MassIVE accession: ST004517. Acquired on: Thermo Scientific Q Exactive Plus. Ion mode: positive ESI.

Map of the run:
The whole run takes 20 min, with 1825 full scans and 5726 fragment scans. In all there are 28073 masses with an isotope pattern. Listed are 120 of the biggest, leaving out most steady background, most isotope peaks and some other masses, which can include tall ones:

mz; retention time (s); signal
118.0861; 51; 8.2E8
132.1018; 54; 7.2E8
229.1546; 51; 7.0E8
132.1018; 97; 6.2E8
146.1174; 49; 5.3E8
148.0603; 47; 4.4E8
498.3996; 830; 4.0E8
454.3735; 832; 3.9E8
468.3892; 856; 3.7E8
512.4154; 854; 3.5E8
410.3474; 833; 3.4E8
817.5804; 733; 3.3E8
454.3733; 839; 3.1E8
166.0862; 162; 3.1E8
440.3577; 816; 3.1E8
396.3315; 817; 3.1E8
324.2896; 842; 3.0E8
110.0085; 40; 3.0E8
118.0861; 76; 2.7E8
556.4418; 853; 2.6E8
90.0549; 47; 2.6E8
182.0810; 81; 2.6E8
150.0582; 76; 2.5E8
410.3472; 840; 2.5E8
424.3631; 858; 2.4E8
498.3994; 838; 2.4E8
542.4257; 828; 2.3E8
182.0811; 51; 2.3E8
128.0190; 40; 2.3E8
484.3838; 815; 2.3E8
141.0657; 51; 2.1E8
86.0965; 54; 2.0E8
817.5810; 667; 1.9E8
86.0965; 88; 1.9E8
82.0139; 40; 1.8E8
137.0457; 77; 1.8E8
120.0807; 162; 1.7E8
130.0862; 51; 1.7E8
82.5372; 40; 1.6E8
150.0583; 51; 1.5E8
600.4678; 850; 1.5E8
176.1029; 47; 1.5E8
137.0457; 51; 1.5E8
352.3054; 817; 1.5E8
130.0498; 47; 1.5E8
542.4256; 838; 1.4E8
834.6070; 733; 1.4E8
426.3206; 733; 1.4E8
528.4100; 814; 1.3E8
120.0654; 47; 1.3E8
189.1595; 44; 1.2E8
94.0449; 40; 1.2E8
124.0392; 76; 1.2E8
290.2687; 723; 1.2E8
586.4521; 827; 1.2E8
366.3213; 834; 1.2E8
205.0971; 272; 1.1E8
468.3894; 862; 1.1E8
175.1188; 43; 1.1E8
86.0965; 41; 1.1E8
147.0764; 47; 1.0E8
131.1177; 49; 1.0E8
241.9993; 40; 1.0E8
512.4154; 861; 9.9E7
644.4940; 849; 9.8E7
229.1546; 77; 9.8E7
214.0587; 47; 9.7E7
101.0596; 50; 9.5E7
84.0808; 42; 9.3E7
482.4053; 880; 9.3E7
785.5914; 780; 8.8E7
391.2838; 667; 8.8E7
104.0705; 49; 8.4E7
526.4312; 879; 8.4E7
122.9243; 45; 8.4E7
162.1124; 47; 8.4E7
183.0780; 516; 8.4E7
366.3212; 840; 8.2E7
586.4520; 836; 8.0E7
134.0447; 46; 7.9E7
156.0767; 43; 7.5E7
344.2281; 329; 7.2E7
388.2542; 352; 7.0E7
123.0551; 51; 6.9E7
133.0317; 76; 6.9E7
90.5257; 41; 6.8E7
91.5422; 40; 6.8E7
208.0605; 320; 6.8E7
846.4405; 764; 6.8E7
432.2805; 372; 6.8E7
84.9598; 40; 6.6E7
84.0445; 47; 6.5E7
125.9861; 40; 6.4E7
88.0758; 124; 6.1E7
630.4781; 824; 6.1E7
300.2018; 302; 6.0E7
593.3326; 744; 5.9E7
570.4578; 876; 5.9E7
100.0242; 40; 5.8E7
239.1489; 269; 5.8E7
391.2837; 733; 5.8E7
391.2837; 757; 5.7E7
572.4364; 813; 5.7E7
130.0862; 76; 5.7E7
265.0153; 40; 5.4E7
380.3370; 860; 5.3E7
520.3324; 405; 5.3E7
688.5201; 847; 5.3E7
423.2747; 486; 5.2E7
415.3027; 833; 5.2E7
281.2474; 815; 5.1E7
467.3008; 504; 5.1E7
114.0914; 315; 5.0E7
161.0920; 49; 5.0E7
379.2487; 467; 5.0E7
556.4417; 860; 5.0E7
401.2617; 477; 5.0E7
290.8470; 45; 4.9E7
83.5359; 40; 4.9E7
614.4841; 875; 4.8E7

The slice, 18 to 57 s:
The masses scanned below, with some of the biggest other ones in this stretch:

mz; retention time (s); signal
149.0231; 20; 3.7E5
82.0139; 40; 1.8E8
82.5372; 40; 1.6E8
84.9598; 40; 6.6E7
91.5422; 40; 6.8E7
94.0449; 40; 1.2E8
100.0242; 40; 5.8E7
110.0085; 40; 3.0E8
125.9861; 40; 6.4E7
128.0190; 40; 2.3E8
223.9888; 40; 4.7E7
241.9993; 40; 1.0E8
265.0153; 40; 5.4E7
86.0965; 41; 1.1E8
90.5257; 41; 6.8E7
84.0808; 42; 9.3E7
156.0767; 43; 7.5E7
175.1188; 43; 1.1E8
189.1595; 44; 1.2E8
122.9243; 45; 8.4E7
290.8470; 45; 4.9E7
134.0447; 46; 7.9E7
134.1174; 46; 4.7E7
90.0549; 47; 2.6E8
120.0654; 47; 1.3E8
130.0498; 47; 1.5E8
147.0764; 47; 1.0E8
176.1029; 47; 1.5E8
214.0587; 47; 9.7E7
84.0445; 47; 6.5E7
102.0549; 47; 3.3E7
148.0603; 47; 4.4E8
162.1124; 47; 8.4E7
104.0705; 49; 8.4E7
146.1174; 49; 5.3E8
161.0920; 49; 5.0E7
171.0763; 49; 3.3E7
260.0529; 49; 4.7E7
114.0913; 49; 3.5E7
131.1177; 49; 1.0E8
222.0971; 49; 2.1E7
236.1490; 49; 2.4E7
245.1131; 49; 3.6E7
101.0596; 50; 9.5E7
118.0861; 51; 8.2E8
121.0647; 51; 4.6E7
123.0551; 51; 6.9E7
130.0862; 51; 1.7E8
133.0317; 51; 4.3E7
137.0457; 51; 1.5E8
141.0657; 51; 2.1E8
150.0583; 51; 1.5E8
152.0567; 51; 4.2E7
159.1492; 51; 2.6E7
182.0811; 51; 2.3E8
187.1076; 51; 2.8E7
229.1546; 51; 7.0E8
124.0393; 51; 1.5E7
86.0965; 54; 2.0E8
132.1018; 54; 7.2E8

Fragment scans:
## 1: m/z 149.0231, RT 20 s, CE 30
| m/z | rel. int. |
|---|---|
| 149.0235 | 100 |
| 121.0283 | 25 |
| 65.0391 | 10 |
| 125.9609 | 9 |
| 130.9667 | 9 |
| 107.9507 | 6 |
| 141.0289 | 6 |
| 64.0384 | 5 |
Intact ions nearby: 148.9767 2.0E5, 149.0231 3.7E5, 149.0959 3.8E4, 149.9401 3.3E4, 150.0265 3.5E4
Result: The ion is C8H5O3+. May be an in-source fragment. Confidence 0.98.
Annotated peaks: 65.0391 = C5H5+ (loss of C3O3); 121.0283 = C7H5O2+ (loss of CO); 149.0235 = precursor

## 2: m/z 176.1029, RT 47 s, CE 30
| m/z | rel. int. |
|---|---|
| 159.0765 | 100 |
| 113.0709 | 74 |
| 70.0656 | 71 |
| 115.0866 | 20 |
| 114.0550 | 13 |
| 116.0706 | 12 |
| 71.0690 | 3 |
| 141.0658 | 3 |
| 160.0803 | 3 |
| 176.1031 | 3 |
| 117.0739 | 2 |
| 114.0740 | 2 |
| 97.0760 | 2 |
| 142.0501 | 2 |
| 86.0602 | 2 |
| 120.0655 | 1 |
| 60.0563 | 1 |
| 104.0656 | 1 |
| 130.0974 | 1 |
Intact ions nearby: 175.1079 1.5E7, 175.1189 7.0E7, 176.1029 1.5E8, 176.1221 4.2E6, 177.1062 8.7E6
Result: Putatively Citrulline (C6H13N3O3, [M+H]+): NC(=O)NCCCC(N)C(=O)O. Belongs to Organic acids and derivatives > Carboxylic acids and derivatives.
Annotated peaks: 70.0656 = C4H8N+; 86.0602 = C4H8NO+ (loss of C2H6N2O2); 97.0760 = C5H9N2+ (loss of CH5NO3); 113.0709 = C5H9N2O+ (loss of CH5NO2); 114.0550 = C5H8NO2+ (loss of CH6N2O); 115.0866 = C5H11N2O+ (loss of CH3NO2); 116.0706 = C5H10NO2+ (loss of CH4N2O); 130.0974 = C5H12N3O+ (loss of CH2O2); 141.0658 = C6H9N2O2+ (loss of H2O + NH3); 159.0765 = C6H11N2O3+ (loss of NH3); 176.1031 = precursor

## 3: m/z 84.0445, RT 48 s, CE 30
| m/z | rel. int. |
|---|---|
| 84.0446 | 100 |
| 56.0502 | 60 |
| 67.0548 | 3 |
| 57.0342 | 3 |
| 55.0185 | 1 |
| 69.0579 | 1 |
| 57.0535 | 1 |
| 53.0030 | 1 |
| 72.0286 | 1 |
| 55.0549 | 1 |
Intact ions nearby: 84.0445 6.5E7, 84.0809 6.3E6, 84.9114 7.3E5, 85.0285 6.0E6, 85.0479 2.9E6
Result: Likely formula C4H5NO ([M+H]+, ion C4H6NO+). This scan alone may not settle the call. Confidence 0.75.
Annotated peaks: 56.0502 = C3H6N+ (loss of CO); 57.0342 = C3H5O+ (loss of HCN); 84.0446 = precursor

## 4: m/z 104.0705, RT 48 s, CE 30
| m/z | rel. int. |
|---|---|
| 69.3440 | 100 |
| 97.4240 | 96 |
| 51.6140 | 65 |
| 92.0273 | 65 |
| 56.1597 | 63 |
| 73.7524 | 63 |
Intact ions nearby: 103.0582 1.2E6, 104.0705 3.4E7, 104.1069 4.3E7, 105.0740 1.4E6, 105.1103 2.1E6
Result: Tentative composition C4H10NO2+. Another ion of the same compound would help confirm this. Some main peaks are unassigned, so the spectrum may be mixed. The spectrum may be mixed.

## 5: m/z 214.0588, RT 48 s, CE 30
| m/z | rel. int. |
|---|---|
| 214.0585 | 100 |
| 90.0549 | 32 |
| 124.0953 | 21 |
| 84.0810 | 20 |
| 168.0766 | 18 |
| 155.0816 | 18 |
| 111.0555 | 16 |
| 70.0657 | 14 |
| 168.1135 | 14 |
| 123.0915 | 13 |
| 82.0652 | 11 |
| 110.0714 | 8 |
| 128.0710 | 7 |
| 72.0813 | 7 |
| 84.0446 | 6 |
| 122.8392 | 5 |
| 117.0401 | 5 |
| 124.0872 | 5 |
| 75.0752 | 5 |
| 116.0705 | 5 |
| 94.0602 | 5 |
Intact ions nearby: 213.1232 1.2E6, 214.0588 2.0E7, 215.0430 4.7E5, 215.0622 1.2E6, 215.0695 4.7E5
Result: Elutes with scan 2, and the two masses fit one molecule, C6H13N3O3, as [M+H]+ there and [M+K]+ here. [M+K]+ of C6H13N3O3, probably Citrulline, NC(=O)NCCCC(N)C(=O)O. Confidence 0.83. Class: Carboxylic acids and derivatives. Another ion of the same compound would help confirm this.
Annotated peaks: 70.0657 = C4H8N+; 72.0813 = C4H10N+; 82.0652 = C5H8N+; 84.0446 = C4H6NO+; 84.0810 = C5H10N+; 90.0549 = C3H8NO2+; 110.0714 = C5H8N3+; 111.0555 = C5H7N2O+; 116.0705 = C5H10NO2+ (loss of CH3KN2O); 124.0872 = C6H10N3+; 128.0710 = C6H10NO2+ (loss of H3KN2O); 214.0585 = precursor

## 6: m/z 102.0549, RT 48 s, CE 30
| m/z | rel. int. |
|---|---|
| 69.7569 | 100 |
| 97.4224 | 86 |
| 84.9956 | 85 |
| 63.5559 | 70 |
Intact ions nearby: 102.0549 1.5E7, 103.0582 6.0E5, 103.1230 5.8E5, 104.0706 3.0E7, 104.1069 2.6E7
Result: Tentative composition C4H8NO2+. May be an in-source fragment. Some main peaks are unassigned, so the spectrum may be mixed.

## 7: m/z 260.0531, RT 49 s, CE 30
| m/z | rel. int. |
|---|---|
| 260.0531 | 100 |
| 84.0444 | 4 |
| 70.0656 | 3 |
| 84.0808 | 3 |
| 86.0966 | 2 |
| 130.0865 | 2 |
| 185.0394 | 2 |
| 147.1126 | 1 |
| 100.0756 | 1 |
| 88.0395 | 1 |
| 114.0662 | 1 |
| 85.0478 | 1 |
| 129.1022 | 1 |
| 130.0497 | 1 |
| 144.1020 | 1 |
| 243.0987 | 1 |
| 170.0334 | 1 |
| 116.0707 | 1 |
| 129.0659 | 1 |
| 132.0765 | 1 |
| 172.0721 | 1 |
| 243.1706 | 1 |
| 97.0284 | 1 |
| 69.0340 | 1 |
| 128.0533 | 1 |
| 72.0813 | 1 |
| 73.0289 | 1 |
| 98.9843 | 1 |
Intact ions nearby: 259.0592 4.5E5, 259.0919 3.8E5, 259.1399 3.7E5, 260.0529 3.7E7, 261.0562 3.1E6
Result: Likely N-acetylglucosamine, CC(=O)NC1C(O)OC(CO)C(O)C1O or a close isomer (C8H15NO6, [M+K]+). Confidence 0.71. Class: Organooxygen compounds. Another ion of the same compound would help confirm this.
Annotated peaks: 69.0340 = C4H5O+; 70.0656 = C4H8N+; 72.0813 = C4H10N+; 73.0289 = C3H5O2+; 84.0444 = C4H6NO+; 84.0808 = C5H10N+; 86.0966 = C5H12N+; 88.0395 = C3H6NO2+; 97.0284 = C5H5O2+; 98.9843 = C2H4KO2+; 100.0756 = C5H10NO+; 116.0707 = C5H10NO2+; 130.0497 = C5H8NO3+; 130.0865 = C6H12NO2+; 260.0531 = precursor

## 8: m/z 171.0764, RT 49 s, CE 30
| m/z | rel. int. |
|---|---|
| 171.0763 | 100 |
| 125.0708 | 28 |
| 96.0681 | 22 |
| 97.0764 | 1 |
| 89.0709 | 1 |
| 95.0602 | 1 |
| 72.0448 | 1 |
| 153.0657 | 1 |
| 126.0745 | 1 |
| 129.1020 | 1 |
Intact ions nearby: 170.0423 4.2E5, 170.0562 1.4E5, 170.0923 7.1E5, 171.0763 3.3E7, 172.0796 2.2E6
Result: Tentatively 1-methyl-5-imidazolelactic acid, Cn1cncc1CC(O)C(=O)O (C7H10N2O3, [M+H]+). Confidence 0.64. Class: Azoles.
Annotated peaks: 97.0764 = C5H9N2+ (loss of C2H2O3); 125.0708 = C6H9N2O+ (loss of CH2O2); 171.0763 = precursor
Ranked candidates for C7H10N2O3 [M+H]+: 0.64 1-methyl-5-imidazolelactic acid, Cn1cncc1CC(O)C(=O)O; 0.36 something else

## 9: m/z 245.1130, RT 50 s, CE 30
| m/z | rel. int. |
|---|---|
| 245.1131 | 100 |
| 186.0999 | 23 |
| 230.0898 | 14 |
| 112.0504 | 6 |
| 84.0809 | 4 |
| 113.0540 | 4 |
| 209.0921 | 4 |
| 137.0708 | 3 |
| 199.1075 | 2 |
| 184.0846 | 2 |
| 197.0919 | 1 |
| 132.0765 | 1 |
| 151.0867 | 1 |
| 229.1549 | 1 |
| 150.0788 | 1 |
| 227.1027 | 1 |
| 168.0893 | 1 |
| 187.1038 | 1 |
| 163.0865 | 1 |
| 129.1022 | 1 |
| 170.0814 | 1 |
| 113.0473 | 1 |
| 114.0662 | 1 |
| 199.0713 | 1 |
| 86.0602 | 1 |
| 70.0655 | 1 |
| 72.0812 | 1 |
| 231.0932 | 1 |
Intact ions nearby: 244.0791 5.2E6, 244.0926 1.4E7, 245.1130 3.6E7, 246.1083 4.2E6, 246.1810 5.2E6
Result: [M+H]+ of C10H16N2O5, probably Palythine, COC1=C(NCC(=O)O)CC(O)(CO)CC1=N. Confidence 0.77. Class: Carboxylic acids and derivatives.
Annotated peaks: 84.0809 = C5H10N+; 137.0708 = C7H9N2O+; 151.0867 = C8H11N2O+ (loss of C2H6O4); 197.0919 = C9H13N2O3+ (loss of CH4O2); 199.1075 = C9H15N2O3+ (loss of CH2O2); 209.0921 = C10H13N2O3+ (loss of 2 H2O); 227.1027 = C10H15N2O4+ (loss of H2O); 230.0898 = C9H14N2O5+•; 245.1131 = precursor
Ranked candidates for C10H16N2O5 [M+H]+: 0.77 Palythine, COC1=C(NCC(=O)O)CC(O)(CO)CC1=N; 0.23 something else

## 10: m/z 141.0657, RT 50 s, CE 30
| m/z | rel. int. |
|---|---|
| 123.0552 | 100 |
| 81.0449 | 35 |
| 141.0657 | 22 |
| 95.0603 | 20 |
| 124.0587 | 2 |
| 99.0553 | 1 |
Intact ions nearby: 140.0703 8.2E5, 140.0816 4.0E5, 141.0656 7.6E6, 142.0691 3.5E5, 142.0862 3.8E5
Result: Tentatively imidazole propionate, O=C(O)CCc1c[nH]cn1 (C6H8N2O2, [M+H]+). Confidence 0.53. Class: Azoles.
Annotated peaks: 81.0449 = C4H5N2+ (loss of C2H4O2); 95.0603 = C5H7N2+ (loss of CH2O2); 123.0552 = C6H7N2O+ (loss of H2O); 141.0657 = precursor
Ranked candidates for C6H8N2O2 [M+H]+: 0.53 imidazole propionate, O=C(O)CCc1c[nH]cn1; 0.05 2-(1,2-dihydropyrazin-2-yl)acetic acid, O=C(O)CC1C=NC=CN1; 0.42 something else

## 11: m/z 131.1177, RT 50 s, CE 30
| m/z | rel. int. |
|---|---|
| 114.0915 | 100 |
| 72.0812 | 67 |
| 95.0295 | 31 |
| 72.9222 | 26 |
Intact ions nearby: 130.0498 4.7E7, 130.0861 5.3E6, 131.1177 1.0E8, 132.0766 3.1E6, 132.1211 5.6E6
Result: Likely formula C6H14N2O ([M+H]+, ion C6H15N2O+). Confidence 0.79.
Annotated peaks: 72.0812 = C4H10N+ (loss of C2H5NO); 114.0915 = C6H12NO+ (loss of NH3)
Ranked candidates for C6H14N2O [M+H]+: 0.27 N-acetylputrescine, CC(=O)NCCCCN; 0.73 something else

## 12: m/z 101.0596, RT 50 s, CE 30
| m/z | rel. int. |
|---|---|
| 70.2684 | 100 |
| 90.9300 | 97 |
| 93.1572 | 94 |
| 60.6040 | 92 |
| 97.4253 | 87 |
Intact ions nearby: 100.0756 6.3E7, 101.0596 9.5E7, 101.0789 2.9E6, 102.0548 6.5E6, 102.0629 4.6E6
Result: Tentative composition C5H9O2+. May be an in-source fragment. Some main peaks are unassigned, so the spectrum may be mixed.

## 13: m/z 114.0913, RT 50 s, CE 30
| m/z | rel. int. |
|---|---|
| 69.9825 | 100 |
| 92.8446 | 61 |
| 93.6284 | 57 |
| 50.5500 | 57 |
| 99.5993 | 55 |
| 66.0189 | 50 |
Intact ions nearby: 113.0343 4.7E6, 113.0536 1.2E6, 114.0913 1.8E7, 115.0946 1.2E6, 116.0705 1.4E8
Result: Comes out with scan 11, and together they fit one molecule, C6H14N2O, as [M+H]+ there and [M+H-NH3]+ here. The ion is then C6H12NO+.

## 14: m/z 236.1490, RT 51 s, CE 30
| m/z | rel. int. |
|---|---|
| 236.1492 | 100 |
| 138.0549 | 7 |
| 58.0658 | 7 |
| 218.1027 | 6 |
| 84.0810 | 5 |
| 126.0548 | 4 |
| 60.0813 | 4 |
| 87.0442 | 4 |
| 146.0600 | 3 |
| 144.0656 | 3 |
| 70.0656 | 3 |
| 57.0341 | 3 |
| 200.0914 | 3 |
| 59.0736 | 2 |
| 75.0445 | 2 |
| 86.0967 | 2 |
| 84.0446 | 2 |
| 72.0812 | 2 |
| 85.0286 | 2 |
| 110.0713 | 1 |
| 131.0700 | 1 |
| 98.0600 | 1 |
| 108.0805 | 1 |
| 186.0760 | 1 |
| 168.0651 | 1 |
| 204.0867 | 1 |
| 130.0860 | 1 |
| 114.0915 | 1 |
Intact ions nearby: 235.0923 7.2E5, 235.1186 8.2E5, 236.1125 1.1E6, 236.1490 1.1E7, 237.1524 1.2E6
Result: Tentative composition C10H22NO5+. This scan alone may not settle the call. Confidence 0.83.
Annotated peaks: 57.0341 = C3H5O+; 58.0658 = C3H8N+; 60.0813 = C3H10N+; 70.0656 = C4H8N+; 72.0812 = C4H10N+; 75.0445 = C3H7O2+; 84.0446 = C4H6NO+; 84.0810 = C5H10N+; 85.0286 = C4H5O2+; 86.0967 = C5H12N+; 87.0442 = C4H7O2+; 98.0600 = C5H8NO+; 108.0805 = C7H10N+; 114.0915 = C6H12NO+; 126.0548 = C6H8NO2+; 130.0860 = C6H12NO2+; 131.0700 = C6H11O3+; 138.0549 = C7H8NO2+; 236.1492 = precursor
Ranked candidates for C10H22NO5 [M]+: 0.10 COC1OC(CO)C(O)C(O)C1[N+](C)(C)C; 0.08 CC[N+](C)(C)C1C(O)OC(CO)C(O)C1O; 0.03 COC1C(O)C(CO)OC(O)C1[N+](C)(C)C; 0.79 something else

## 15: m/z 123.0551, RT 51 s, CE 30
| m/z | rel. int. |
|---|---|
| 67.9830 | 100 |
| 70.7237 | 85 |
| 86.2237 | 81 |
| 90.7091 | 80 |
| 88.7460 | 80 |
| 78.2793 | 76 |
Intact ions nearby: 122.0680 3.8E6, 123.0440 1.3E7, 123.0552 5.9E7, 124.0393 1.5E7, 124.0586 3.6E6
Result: Elutes with scan 10, whose fragments include this mass, so it may be a piece formed before the scan. Without that clue: Tentative composition C6H7N2O+. This scan alone may not settle the call. Some main peaks are unassigned, so the spectrum may be mixed.

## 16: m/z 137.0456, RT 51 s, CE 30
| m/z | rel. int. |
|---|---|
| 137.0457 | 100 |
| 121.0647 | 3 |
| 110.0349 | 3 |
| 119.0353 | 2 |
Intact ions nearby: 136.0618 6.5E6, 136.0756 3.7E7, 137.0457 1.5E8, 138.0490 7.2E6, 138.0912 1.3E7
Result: The ion is C5H5N4O+. Confidence 0.92.
Annotated peaks: 110.0349 = C4H4N3O+ (loss of HCN); 119.0353 = C5H3N4+ (loss of H2O); 137.0457 = precursor

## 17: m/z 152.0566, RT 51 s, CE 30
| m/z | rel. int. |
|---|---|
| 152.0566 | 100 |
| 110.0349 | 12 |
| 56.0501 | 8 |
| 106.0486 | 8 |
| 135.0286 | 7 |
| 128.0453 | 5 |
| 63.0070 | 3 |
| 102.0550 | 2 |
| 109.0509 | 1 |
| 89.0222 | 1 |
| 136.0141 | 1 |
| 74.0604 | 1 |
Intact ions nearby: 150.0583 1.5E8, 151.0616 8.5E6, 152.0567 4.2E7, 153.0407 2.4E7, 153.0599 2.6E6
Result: The ion is C5H6N5O+.

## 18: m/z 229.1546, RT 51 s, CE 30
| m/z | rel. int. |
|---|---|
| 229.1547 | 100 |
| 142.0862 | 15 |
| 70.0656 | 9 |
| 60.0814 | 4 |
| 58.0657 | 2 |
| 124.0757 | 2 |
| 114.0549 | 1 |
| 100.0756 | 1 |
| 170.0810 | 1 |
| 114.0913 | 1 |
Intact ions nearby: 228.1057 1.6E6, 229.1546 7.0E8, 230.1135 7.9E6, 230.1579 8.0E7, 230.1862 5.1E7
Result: [M]+ of C11H21N2O3, probably Tmap, CC(C(=O)N1CCCC1C(=O)[O-])[N+](C)(C)C. Confidence 0.71. Class: Carboxylic acids and derivatives.
Annotated peaks: 58.0657 = C3H8N+; 60.0814 = C3H10N+ protonated trimethylamine; 70.0656 = C4H8N+ pyrrolinium (proline/pyrrolidine immonium); 100.0756 = C5H10NO+; 114.0549 = C5H8NO2+; 124.0757 = C7H10NO+; 142.0862 = C7H12NO2+ (loss of C4H9NO); 170.0810 = C8H12NO3+ (loss of C3H9N); 229.1547 = precursor
Ranked candidates for C11H20N2O3 [M]+: 0.71 Tmap, CC(C(=O)N1CCCC1C(=O)[O-])[N+](C)(C)C; 0.29 something else

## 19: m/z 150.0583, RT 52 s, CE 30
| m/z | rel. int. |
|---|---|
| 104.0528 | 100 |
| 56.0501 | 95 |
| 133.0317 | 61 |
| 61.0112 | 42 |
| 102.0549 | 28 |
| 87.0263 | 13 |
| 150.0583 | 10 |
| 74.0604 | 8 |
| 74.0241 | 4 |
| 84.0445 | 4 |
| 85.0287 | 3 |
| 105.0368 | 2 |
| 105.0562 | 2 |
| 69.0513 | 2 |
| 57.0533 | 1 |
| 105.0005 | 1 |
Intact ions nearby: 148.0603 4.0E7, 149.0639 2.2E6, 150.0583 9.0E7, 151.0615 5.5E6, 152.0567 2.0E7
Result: Methionine, C5H11NO2S, [M+H]+, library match (level 2). SMILES CSCCC(N)C(=O)O.
Annotated peaks: 56.0501 = C3H6N+ (loss of C2H6O2S); 61.0112 = C2H5S+ (loss of C3H7NO2); 74.0241 = C2H4NO2+ (loss of C3H8S); 74.0604 = C3H8NO+ (loss of C2H4OS); 84.0445 = C4H6NO+; 85.0287 = C4H5O2+; 87.0263 = C4H7S+ (loss of CH5NO2); 102.0549 = C4H8NO2+ (loss of CH4S); 104.0528 = C4H10NS+ (loss of CH2O2); 105.0368 = C4H9OS+ (loss of CH3NO); 133.0317 = C5H9O2S+ (loss of NH3); 150.0583 = precursor

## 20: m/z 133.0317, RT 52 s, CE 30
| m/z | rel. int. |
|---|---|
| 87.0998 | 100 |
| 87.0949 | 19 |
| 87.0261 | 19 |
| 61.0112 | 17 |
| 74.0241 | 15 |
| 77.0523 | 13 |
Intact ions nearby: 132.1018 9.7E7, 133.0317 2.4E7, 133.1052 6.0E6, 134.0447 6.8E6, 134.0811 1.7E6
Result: Comes out with scan 19, and together they fit one molecule, C5H11NO2S, as [M+H]+ there and [M+H-NH3]+ here. The ion is then C5H9O2S+.

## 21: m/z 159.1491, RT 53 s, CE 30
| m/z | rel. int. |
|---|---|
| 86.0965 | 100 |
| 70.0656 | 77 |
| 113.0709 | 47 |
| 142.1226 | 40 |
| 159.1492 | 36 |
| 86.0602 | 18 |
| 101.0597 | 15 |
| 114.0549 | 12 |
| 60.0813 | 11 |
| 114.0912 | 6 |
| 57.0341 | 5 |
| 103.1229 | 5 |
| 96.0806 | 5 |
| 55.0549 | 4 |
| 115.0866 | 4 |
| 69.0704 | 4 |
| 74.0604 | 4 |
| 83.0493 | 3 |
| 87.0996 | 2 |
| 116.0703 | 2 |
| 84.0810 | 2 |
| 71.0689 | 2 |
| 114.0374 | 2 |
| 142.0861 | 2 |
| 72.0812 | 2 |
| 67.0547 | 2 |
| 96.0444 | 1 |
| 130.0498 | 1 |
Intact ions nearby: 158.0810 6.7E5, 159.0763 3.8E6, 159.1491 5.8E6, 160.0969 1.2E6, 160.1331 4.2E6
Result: [M+H]+ of C8H18N2O, probably C3:0 Cadaverine, CCC(=O)NCCCCCN. Confidence 0.83. Class: Carboxylic acids and derivatives.
Annotated peaks: 55.0549 = C4H7+; 57.0341 = C3H5O+; 60.0813 = C3H10N+ (loss of C5H9NO); 69.0704 = C5H9+ (loss of C3H10N2O); 70.0656 = C4H8N+ (loss of C4H11NO); 86.0602 = C4H8NO+ (loss of C4H11N); 86.0965 = C5H12N+ (loss of C3H7NO); 96.0806 = C6H10N+; 103.1229 = C5H15N2+ (loss of C3H4O); 114.0912 = C6H12NO+ (loss of C2H7N); 115.0866 = C5H11N2O+ (loss of C3H8); 142.1226 = C8H16NO+ (loss of NH3); 159.1492 = precursor
Ranked candidates for C8H18N2O [M+H]+: 0.83 C3:0 Cadaverine, CCC(=O)NCCCCCN; 0.17 something else

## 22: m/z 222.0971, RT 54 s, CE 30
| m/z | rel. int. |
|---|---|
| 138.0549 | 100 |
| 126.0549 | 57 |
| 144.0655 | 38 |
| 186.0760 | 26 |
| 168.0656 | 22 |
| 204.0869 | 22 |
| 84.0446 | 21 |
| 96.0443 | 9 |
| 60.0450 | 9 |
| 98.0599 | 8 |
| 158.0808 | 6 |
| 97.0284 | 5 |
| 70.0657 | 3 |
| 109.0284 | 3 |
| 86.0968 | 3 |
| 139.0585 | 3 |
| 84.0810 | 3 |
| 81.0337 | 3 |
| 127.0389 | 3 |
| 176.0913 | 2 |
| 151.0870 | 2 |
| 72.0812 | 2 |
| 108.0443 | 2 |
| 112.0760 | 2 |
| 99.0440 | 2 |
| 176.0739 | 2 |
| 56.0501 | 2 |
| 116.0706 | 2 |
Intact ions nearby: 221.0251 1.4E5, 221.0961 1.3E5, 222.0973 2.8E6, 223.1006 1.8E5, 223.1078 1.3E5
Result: Elutes with scan 7, and together they fit one molecule, C8H15NO6, as [M+K]+ there and [M+H]+ here. C8H15NO6, seen as [M+H]+. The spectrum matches N-acetylglucosamine, CC(O)=NC1C(O)OC(CO)C(O)C1O (MSI level 2). The spectrum does not separate it from N-Acetyl-D-Mannosamine (CC(O)=NC(C=O)C(O)C(O)C(O)CO).
Annotated peaks: 56.0501 = C3H6N+; 60.0450 = C2H6NO+; 70.0657 = C4H8N+; 81.0337 = C5H5O+; 84.0446 = C4H6NO+; 96.0443 = C5H6NO+; 97.0284 = C5H5O2+; 98.0599 = C5H8NO+; 99.0440 = C5H7O2+; 108.0443 = C6H6NO+; 109.0284 = C6H5O2+; 126.0549 = C6H8NO2+; 127.0389 = C6H7O3+; 138.0549 = C7H8NO2+; 144.0655 = C6H10NO3+ (loss of C2H6O3); 168.0656 = C8H10NO3+ (loss of 3 H2O); 186.0760 = C8H12NO4+ (loss of 2 H2O); 204.0869 = C8H14NO5+ (loss of H2O)

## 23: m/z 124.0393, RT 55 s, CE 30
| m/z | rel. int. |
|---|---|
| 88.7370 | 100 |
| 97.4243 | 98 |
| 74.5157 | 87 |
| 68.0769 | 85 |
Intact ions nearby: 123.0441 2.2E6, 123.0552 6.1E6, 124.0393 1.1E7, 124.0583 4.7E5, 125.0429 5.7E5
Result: Tentative composition C6H6NO2+. This scan alone may not settle the call. Some main peaks are unassigned, so the spectrum may be mixed.

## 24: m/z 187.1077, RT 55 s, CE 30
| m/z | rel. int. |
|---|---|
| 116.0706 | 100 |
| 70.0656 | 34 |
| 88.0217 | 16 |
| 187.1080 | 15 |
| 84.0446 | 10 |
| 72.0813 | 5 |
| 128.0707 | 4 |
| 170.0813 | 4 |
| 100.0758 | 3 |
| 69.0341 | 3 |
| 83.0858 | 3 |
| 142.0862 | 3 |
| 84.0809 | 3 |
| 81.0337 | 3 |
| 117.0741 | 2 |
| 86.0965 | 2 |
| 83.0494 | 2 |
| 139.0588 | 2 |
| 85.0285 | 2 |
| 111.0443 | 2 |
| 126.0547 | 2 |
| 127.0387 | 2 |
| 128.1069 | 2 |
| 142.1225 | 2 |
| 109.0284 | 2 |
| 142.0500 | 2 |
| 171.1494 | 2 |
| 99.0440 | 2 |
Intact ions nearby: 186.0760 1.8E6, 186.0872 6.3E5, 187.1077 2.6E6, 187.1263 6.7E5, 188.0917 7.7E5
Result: Likely Alanyl-proline, CC(N)C(=O)N1CCCC1C(=O)O or a close isomer (C8H14N2O3, [M+H]+). Confidence 0.70. Class: Carboxylic acids and derivatives.
Annotated peaks: 70.0656 = C4H8N+; 72.0813 = C4H10N+; 84.0446 = C4H6NO+; 116.0706 = C5H10NO2+ (loss of C3H5NO); 128.0707 = C6H10NO2+ (loss of C2H5NO); 187.1080 = precursor

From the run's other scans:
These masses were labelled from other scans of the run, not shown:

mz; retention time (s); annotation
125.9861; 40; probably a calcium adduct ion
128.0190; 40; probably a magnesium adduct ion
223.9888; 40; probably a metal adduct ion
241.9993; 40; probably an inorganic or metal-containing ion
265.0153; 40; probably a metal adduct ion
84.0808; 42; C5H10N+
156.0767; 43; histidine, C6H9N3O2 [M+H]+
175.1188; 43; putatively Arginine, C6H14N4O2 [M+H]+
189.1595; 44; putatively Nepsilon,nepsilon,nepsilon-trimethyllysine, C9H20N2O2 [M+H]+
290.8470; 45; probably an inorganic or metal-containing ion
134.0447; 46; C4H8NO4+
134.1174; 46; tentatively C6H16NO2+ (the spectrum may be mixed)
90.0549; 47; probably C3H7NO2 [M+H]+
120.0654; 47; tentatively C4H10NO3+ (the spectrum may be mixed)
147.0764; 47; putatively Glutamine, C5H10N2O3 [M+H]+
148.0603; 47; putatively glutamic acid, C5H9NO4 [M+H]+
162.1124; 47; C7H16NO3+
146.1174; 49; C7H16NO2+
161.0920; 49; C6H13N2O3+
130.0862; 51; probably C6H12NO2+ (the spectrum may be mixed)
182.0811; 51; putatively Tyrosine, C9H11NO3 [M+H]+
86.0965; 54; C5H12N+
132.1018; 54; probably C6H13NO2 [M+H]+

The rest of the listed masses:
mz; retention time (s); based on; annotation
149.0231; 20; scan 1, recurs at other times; C8H5O3+ (perhaps background, or a peak's tail)
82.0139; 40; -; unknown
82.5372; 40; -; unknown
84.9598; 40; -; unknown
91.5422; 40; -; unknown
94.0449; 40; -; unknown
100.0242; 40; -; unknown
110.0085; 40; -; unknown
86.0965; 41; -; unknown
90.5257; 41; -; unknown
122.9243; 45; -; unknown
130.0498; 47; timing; probably [M+H-NH3]+ of the molecule that gives 147.0764 (putatively Glutamine)
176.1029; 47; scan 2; putatively Citrulline, C6H13N3O3 [M+H]+
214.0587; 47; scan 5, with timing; probably [M+K]+ of the molecule that gives 176.1029 (putatively Citrulline)
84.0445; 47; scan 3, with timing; C4H6NO+, probably an in-source fragment of the molecule that gives 260.0529 (likely N-acetylglucosamine or an isomer)
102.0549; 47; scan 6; tentatively C4H8NO2+ (the spectrum may be mixed)
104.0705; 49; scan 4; tentatively C4H10NO2+ (the spectrum may be mixed)
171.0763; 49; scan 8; tentatively 1-methyl-5-imidazolelactic acid, C7H10N2O3 [M+H]+
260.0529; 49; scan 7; likely N-acetylglucosamine or an isomer, C8H15NO6 [M+K]+
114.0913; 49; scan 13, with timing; probably [M+H-NH3]+ of the molecule that gives 131.1177 (C6H14N2O)
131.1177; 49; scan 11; probably C6H14N2O [M+H]+
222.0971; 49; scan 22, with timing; probably [M+H]+ of the molecule that gives 260.0529 (likely N-acetylglucosamine or an isomer)
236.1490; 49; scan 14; tentatively C10H22NO5+
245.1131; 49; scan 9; likely Palythine, C10H16N2O5 [M+H]+
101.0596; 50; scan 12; tentatively C5H9O2+ (the spectrum may be mixed)
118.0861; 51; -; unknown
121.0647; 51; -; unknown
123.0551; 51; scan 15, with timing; C6H7N2O+, probably an in-source fragment of the molecule that gives 141.0657 (tentatively imidazole propionate)
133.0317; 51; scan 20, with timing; probably [M+H-NH3]+ of the molecule that gives 150.0583 (putatively Methionine)
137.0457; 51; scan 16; C5H5N4O+
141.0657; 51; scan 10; tentatively imidazole propionate, C6H8N2O2 [M+H]+
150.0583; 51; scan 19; putatively Methionine, C5H11NO2S [M+H]+
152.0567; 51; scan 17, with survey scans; probably an isotope peak of 150.0583, and not the ion that its scan alone suggests
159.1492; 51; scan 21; likely C3:0 Cadaverine, C8H18N2O [M+H]+
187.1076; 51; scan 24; likely Alanyl-proline or an isomer, C8H14N2O3 [M+H]+
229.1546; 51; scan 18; likely Tmap, C11H21N2O3 [M]+
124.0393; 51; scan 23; tentatively C6H6NO2+ (the spectrum may be mixed)

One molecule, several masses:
- At 47 s, 2 masses probably come from one molecule, putatively Citrulline (C6H13N3O3): 176.1029 [M+H]+ and 214.0587 [M+K]+.
- At 47 s, 2 masses probably come from one molecule, putatively Glutamine (C5H10N2O3): 147.0764 [M+H]+ and 130.0498 [M+H-NH3]+.
- At 49 s, 3 masses probably come from one molecule, likely N-acetylglucosamine or an isomer (C8H15NO6): 260.0529 [M+K]+, 222.0971 [M+H]+ and 84.0445 fragment.
- At 49 s, 2 masses probably come from one molecule, C6H14N2O: 131.1177 [M+H]+ and 114.0913 [M+H-NH3]+.
- At 51 s, 2 masses probably come from one molecule, putatively Methionine (C5H11NO2S): 150.0583 [M+H]+ and 133.0317 [M+H-NH3]+.
- At 51 s, 2 masses probably come from one molecule, tentatively imidazole propionate (C6H8N2O2): 141.0657 [M+H]+ and 123.0551 fragment.